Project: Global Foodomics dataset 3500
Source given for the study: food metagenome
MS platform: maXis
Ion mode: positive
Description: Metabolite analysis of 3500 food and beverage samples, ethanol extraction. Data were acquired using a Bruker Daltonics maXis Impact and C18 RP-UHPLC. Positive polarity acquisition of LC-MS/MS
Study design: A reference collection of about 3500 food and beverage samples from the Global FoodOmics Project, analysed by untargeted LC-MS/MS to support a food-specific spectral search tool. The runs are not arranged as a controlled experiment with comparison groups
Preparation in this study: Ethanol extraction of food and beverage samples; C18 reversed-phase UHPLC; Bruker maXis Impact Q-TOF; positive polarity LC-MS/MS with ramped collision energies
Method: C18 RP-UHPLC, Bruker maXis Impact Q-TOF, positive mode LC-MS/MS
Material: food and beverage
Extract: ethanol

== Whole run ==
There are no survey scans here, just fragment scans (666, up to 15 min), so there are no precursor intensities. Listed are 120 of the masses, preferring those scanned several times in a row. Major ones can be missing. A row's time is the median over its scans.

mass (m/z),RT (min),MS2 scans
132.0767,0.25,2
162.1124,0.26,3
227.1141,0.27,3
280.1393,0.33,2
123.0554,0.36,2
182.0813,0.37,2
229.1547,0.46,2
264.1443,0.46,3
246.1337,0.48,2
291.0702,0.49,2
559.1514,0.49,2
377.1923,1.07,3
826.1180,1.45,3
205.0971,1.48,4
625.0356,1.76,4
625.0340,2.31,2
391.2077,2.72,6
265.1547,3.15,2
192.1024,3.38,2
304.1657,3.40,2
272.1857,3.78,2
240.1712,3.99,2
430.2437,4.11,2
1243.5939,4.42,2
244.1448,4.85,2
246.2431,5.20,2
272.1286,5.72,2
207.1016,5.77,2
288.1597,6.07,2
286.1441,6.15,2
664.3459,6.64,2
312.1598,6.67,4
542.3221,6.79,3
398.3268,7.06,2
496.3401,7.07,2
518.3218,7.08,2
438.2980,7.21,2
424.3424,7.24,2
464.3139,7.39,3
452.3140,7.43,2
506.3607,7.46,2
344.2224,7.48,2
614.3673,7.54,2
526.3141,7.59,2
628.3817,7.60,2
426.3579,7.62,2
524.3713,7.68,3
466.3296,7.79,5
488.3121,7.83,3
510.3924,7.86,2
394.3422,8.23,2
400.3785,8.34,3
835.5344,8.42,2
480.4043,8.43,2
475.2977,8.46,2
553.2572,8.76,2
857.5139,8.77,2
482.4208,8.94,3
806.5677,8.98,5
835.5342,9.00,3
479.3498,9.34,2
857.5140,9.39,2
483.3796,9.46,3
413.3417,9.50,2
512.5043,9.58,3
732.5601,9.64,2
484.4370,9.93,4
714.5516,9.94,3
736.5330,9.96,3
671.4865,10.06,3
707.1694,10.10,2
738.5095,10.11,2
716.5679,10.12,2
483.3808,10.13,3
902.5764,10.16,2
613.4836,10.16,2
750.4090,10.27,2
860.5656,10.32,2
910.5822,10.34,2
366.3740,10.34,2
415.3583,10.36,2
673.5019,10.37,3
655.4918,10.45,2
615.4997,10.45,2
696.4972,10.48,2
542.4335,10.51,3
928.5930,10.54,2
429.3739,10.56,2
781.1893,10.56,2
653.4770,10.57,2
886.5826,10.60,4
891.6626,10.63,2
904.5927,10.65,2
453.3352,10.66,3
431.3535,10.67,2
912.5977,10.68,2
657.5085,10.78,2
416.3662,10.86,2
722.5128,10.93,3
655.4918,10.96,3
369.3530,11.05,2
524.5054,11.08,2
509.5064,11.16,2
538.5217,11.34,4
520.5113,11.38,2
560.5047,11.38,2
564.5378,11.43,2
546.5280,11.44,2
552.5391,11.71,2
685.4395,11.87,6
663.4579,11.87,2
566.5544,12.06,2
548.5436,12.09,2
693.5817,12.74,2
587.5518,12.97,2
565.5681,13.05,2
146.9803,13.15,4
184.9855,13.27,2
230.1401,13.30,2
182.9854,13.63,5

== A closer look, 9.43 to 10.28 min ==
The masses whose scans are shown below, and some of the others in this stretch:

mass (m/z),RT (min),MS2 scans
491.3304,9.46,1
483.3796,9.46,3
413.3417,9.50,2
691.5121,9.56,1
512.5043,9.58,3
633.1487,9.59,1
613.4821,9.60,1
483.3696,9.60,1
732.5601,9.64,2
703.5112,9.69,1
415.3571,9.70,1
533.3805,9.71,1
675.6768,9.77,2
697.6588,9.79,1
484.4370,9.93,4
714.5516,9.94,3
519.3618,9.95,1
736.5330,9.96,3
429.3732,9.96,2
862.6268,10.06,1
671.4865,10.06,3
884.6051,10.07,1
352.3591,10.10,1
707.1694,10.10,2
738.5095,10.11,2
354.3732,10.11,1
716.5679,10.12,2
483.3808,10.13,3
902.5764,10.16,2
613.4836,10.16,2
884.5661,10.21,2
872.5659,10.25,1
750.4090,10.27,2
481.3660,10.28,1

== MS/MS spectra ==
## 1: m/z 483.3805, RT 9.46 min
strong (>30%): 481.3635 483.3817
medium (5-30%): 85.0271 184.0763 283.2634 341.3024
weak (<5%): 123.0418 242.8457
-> Ranked ion formulas (unconfirmed): C27H51N2O5+, score 0.10.

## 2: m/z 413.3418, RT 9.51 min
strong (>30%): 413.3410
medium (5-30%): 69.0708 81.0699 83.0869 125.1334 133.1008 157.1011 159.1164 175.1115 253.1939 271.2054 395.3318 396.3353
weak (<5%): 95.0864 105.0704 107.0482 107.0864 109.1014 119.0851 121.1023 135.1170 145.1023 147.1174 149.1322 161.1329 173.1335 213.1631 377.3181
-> C28H45O2+; most likely C28H44O2 as [M+H]+. No structure assigned.
Assigned peaks:
- 69.0708 = C5H9+
- 81.0699 = C6H9+
- 95.0864 = C7H11+
- 105.0704 = C8H9+
- 107.0864 = C8H11+
- 109.1014 = C8H13+
- 119.0851 = C9H11+
- 121.1023 = C9H13+
- 125.1334 = C9H17+
- 133.1008 = C10H13+
- 135.1170 = C10H15+
- 145.1023 = C11H13+
- 147.1174 = C11H15+
- 149.1322 = C11H17+
- 157.1011 = C12H13+
- 159.1164 = C12H15+
- 161.1329 = C12H17+
- 173.1335 = C13H17+
- 175.1115 = C12H15O+
- 395.3318 = C28H43O+ (H2O lost)
- 413.3410 = C28H45O2+ precursor

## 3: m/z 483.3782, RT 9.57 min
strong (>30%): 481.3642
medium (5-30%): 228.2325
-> Ranked ion formulas (unconfirmed): C27H51N2O5+, score 0.12.

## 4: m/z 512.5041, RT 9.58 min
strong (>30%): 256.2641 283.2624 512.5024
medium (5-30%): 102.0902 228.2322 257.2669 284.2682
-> Ion formula C32H66NO3+; adduct and structure open. This scan alone may not settle the call.

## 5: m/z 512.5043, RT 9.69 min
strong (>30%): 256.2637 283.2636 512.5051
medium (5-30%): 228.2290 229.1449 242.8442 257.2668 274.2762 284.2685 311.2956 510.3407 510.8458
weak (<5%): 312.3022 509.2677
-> Ion formula C32H66NO3+; adduct and structure open. This scan alone may not settle the call.
Assigned peaks:
- 256.2637 = C16H34NO+
- 283.2636 = C18H35O2+
- 311.2956 = C20H39O2+
- 512.5051 = C32H66NO3+ precursor

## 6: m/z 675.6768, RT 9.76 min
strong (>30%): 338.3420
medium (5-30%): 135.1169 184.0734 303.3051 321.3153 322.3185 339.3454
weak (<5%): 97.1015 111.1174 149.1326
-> Best ion formula, uncertain: C44H87N2O2+.
Assigned peaks:
- 97.1015 = C7H13+
- 111.1174 = C8H15+
- 135.1169 = C10H15+
- 149.1326 = C11H17+
- 303.3051 = C22H39+
- 321.3153 = C22H41O+
- 338.3420 = C22H44NO+

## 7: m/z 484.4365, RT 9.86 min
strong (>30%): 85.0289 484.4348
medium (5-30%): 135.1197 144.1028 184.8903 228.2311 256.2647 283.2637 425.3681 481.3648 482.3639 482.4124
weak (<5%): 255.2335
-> Best ion formula, uncertain: C29H58NO4+.

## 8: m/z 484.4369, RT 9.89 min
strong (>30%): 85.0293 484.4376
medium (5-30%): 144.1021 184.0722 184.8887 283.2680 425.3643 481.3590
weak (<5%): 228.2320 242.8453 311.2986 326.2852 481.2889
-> CAR 22:0, C29H57NO4, [M+H]+; acylcarnitine by its class-specific fragments.
Assigned peaks:
- 85.0293 = C4H5O2+
- 144.1021 = C7H14NO2+
- 228.2320 = C14H30NO+
- 425.3643 = C26H49O4+ (C3H9N lost)
- 484.4376 = C29H58NO4+ precursor

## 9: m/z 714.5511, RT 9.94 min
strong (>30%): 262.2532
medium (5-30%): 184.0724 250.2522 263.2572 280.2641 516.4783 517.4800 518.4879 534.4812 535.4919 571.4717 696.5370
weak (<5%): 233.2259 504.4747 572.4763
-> Tentatively the lipid HexCer 34:2;O3 (C40H75NO9, [M+H]+).
Assigned peaks:
- 262.2532 = C18H32N+
- 280.2641 = C18H34NO+
- 516.4783 = C34H62NO2+
- 534.4812 = C38H62O+•
- 571.4717 = C37H63O4+

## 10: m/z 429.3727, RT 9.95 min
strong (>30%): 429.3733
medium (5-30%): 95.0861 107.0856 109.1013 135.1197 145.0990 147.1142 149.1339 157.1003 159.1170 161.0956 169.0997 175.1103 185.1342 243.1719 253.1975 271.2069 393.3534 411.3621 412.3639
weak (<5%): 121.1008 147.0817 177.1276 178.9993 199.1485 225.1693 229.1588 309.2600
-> Ion formula C29H49O2+; adduct and structure open. This scan alone may not settle the call.
Assigned peaks:
- 95.0861 = C7H11+
- 107.0856 = C8H11+
- 109.1013 = C8H13+
- 121.1008 = C9H13+
- 147.0817 = C10H11O+
- 159.1170 = C12H15+
- 161.0956 = C11H13O+
- 177.1276 = C12H17O+
- 199.1485 = C15H19+
- 229.1588 = C16H21O+
- 271.2069 = C19H27O+
- 393.3534 = C29H45+ (2 H2O lost)
- 411.3621 = C29H47O+ (H2O lost)
- 429.3733 = C29H49O2+ precursor

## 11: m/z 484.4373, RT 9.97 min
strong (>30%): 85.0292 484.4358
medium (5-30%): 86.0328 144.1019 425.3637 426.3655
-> CAR 22:0, C29H57NO4, [M+H]+; acylcarnitine by its class-specific fragments.
Assigned peaks:
- 85.0292 = C4H5O2+
- 144.1019 = C7H14NO2+
- 425.3637 = C26H49O4+ (C3H9N lost)
- 484.4358 = C29H58NO4+ precursor

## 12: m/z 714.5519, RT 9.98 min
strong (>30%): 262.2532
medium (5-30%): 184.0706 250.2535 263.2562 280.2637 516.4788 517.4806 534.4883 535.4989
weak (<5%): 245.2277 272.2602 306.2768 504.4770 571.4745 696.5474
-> Tentatively the lipid HexCer 34:2;O3 (C40H75NO9, [M+H]+).
Assigned peaks:
- 245.2277 = C18H29+
- 250.2535 = C17H32N+
- 262.2532 = C18H32N+
- 280.2637 = C18H34NO+
- 516.4788 = C34H62NO2+
- 534.4883 = C34H64NO3+
- 571.4745 = C37H63O4+

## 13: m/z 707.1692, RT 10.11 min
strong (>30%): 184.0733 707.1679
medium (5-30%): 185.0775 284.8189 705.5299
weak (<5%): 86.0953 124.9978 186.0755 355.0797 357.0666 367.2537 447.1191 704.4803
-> Reads as siloxane background ion. This scan alone may not settle the call.

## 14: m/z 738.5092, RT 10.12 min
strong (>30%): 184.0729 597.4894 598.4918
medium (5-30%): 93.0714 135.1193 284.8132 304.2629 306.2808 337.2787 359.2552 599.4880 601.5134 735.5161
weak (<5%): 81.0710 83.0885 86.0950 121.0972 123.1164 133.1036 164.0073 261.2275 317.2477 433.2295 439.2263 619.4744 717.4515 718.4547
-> Ion formula C41H73NO8P+; adduct and structure open.
Assigned peaks:
- 81.0710 = C6H9+
- 123.1164 = C9H15+
- 184.0729 = C5H15NO4P+
- 306.2808 = C20H36NO+
- 317.2477 = C21H33O2+
- 439.2263 = C23H36O6P+
- 597.4894 = C39H65O4+

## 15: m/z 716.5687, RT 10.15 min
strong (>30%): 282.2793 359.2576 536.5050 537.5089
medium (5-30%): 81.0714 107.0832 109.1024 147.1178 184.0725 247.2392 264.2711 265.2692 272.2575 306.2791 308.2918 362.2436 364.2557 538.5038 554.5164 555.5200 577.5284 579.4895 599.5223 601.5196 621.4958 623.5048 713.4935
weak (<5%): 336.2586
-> C40H78NO9+; most likely C40H77NO9 as [M+H]+. No structure assigned. This scan alone may not settle the call.
Assigned peaks:
- 109.1024 = C8H13+
- 147.1178 = C11H15+
- 282.2793 = C18H36NO+
- 306.2791 = C20H36NO+
- 536.5050 = C34H66NO3+
- 554.5164 = C34H68NO4+
- 601.5196 = C39H69O4+
- 621.4958 = C34H69O9+ (C6H9N lost)

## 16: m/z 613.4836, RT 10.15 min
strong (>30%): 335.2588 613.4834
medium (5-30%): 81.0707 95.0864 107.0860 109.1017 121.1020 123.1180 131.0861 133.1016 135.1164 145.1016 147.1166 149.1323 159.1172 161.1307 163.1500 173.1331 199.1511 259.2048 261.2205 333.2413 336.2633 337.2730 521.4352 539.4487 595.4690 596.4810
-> C39H65O5+; most likely C39H64O5 as [M+H]+. No structure assigned. Likely class: Glycerolipids.
Assigned peaks:
- 81.0707 = C6H9+
- 95.0864 = C7H11+
- 107.0860 = C8H11+
- 109.1017 = C8H13+
- 121.1020 = C9H13+
- 123.1180 = C9H15+
- 131.0861 = C10H11+
- 133.1016 = C10H13+
- 135.1164 = C10H15+
- 145.1016 = C11H13+
- 147.1166 = C11H15+
- 149.1323 = C11H17+
- 159.1172 = C12H15+
- 173.1331 = C13H17+
- 335.2588 = C21H35O3+
- 521.4352 = C36H57O2+ (C3H8O3 lost)
- 539.4487 = C36H59O3+ (C3H6O2 lost)
- 596.4810 = C39H64O4+•
- 613.4834 = C39H65O5+ precursor

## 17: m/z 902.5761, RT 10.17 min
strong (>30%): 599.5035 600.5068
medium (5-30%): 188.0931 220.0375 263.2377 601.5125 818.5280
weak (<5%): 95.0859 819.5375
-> Ion formula C47H85NO13P+; adduct and structure open.
Assigned peaks:
- 95.0859 = C7H11+
- 188.0931 = C8H14NO4+
- 220.0375 = C7H11NO5P+
- 263.2377 = C18H31O+
- 599.5035 = C39H67O4+
- 819.5375 = C43H80O12P+ (C4H5NO lost)

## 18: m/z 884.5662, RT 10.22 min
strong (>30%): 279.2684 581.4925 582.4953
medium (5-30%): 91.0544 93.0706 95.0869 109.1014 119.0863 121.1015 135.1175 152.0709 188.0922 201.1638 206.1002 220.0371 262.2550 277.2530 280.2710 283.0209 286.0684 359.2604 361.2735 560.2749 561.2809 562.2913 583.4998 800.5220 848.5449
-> C47H83NO12P+; most likely C47H82NO12P as [M+H]+. No structure assigned.
Assigned peaks:
- 91.0544 = C7H7+
- 93.0706 = C7H9+
- 109.1014 = C8H13+
- 119.0863 = C9H11+
- 121.1015 = C9H13+
- 135.1175 = C10H15+
- 152.0709 = C8H10NO2+
- 188.0922 = C8H14NO4+
- 201.1638 = C15H21+
- 220.0371 = C7H11NO5P+
- 277.2530 = C19H33O+
- 279.2684 = C19H35O+
- 361.2735 = C23H37O3+
- 560.2749 = C27H45O10P+•
- 848.5449 = C47H79NO10P+ (2 H2O lost)
Possible structures for C47H82NO12P [M+H]+ (probability):
- CCC=CCC=CCC=CCC=CCC=CCCCC(=O)OC(COC=CCCCCCCCCCCCCCC)COP(=O)(O)OCCNCC1(O)OCC(O)C(O)C1O (in silico) (17%)
- not listed (83%)

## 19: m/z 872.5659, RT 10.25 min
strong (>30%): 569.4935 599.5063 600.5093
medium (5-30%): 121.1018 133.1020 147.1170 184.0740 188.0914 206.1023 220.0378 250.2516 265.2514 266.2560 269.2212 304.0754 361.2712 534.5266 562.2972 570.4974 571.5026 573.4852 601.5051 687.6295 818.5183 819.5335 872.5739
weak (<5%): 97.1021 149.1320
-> Low-mass fragments fit 147.1170 C11H15+, 133.1020 C10H13+, 121.1018 C9H13+.

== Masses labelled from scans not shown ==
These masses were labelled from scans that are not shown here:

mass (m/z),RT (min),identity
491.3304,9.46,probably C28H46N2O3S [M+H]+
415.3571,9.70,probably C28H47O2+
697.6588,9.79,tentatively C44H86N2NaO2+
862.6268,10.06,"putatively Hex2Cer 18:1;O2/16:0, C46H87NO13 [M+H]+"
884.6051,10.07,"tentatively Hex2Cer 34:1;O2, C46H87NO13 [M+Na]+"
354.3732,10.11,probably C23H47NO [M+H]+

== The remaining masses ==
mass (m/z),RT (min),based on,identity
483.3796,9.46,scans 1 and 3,unknown
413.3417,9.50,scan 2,probably C28H44O2 [M+H]+
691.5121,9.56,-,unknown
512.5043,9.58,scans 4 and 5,probably C32H66NO3+
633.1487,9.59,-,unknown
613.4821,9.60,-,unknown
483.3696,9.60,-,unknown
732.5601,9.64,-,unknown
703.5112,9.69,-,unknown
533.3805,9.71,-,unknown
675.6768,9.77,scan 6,tentatively C44H87N2O2+
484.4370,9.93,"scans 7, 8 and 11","CAR 22:0, C29H57NO4 [M+H]+"
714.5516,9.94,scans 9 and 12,"tentatively HexCer 34:2;O3, C40H75NO9 [M+H]+"
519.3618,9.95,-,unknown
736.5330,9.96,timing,probably [M+Na]+ of the molecule that gives 714.5516 (tentatively HexCer 34:2;O3)
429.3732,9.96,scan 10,probably C29H49O2+
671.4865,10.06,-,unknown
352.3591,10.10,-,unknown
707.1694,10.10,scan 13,probably a siloxane background ion
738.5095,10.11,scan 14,C41H73NO8P+
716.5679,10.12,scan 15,probably C40H77NO9 [M+H]+
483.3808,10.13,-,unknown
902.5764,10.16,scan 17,C47H85NO13P+
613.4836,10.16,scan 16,probably C39H64O5 [M+H]+
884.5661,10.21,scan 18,probably C47H82NO12P [M+H]+
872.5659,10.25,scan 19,unknown
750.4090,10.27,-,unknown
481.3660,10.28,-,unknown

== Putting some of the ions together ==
- At 9.94 min, 2 masses probably come from one molecule, tentatively HexCer 34:2;O3 (C40H75NO9): 714.5516 [M+H]+ and 736.5330 [M+Na]+.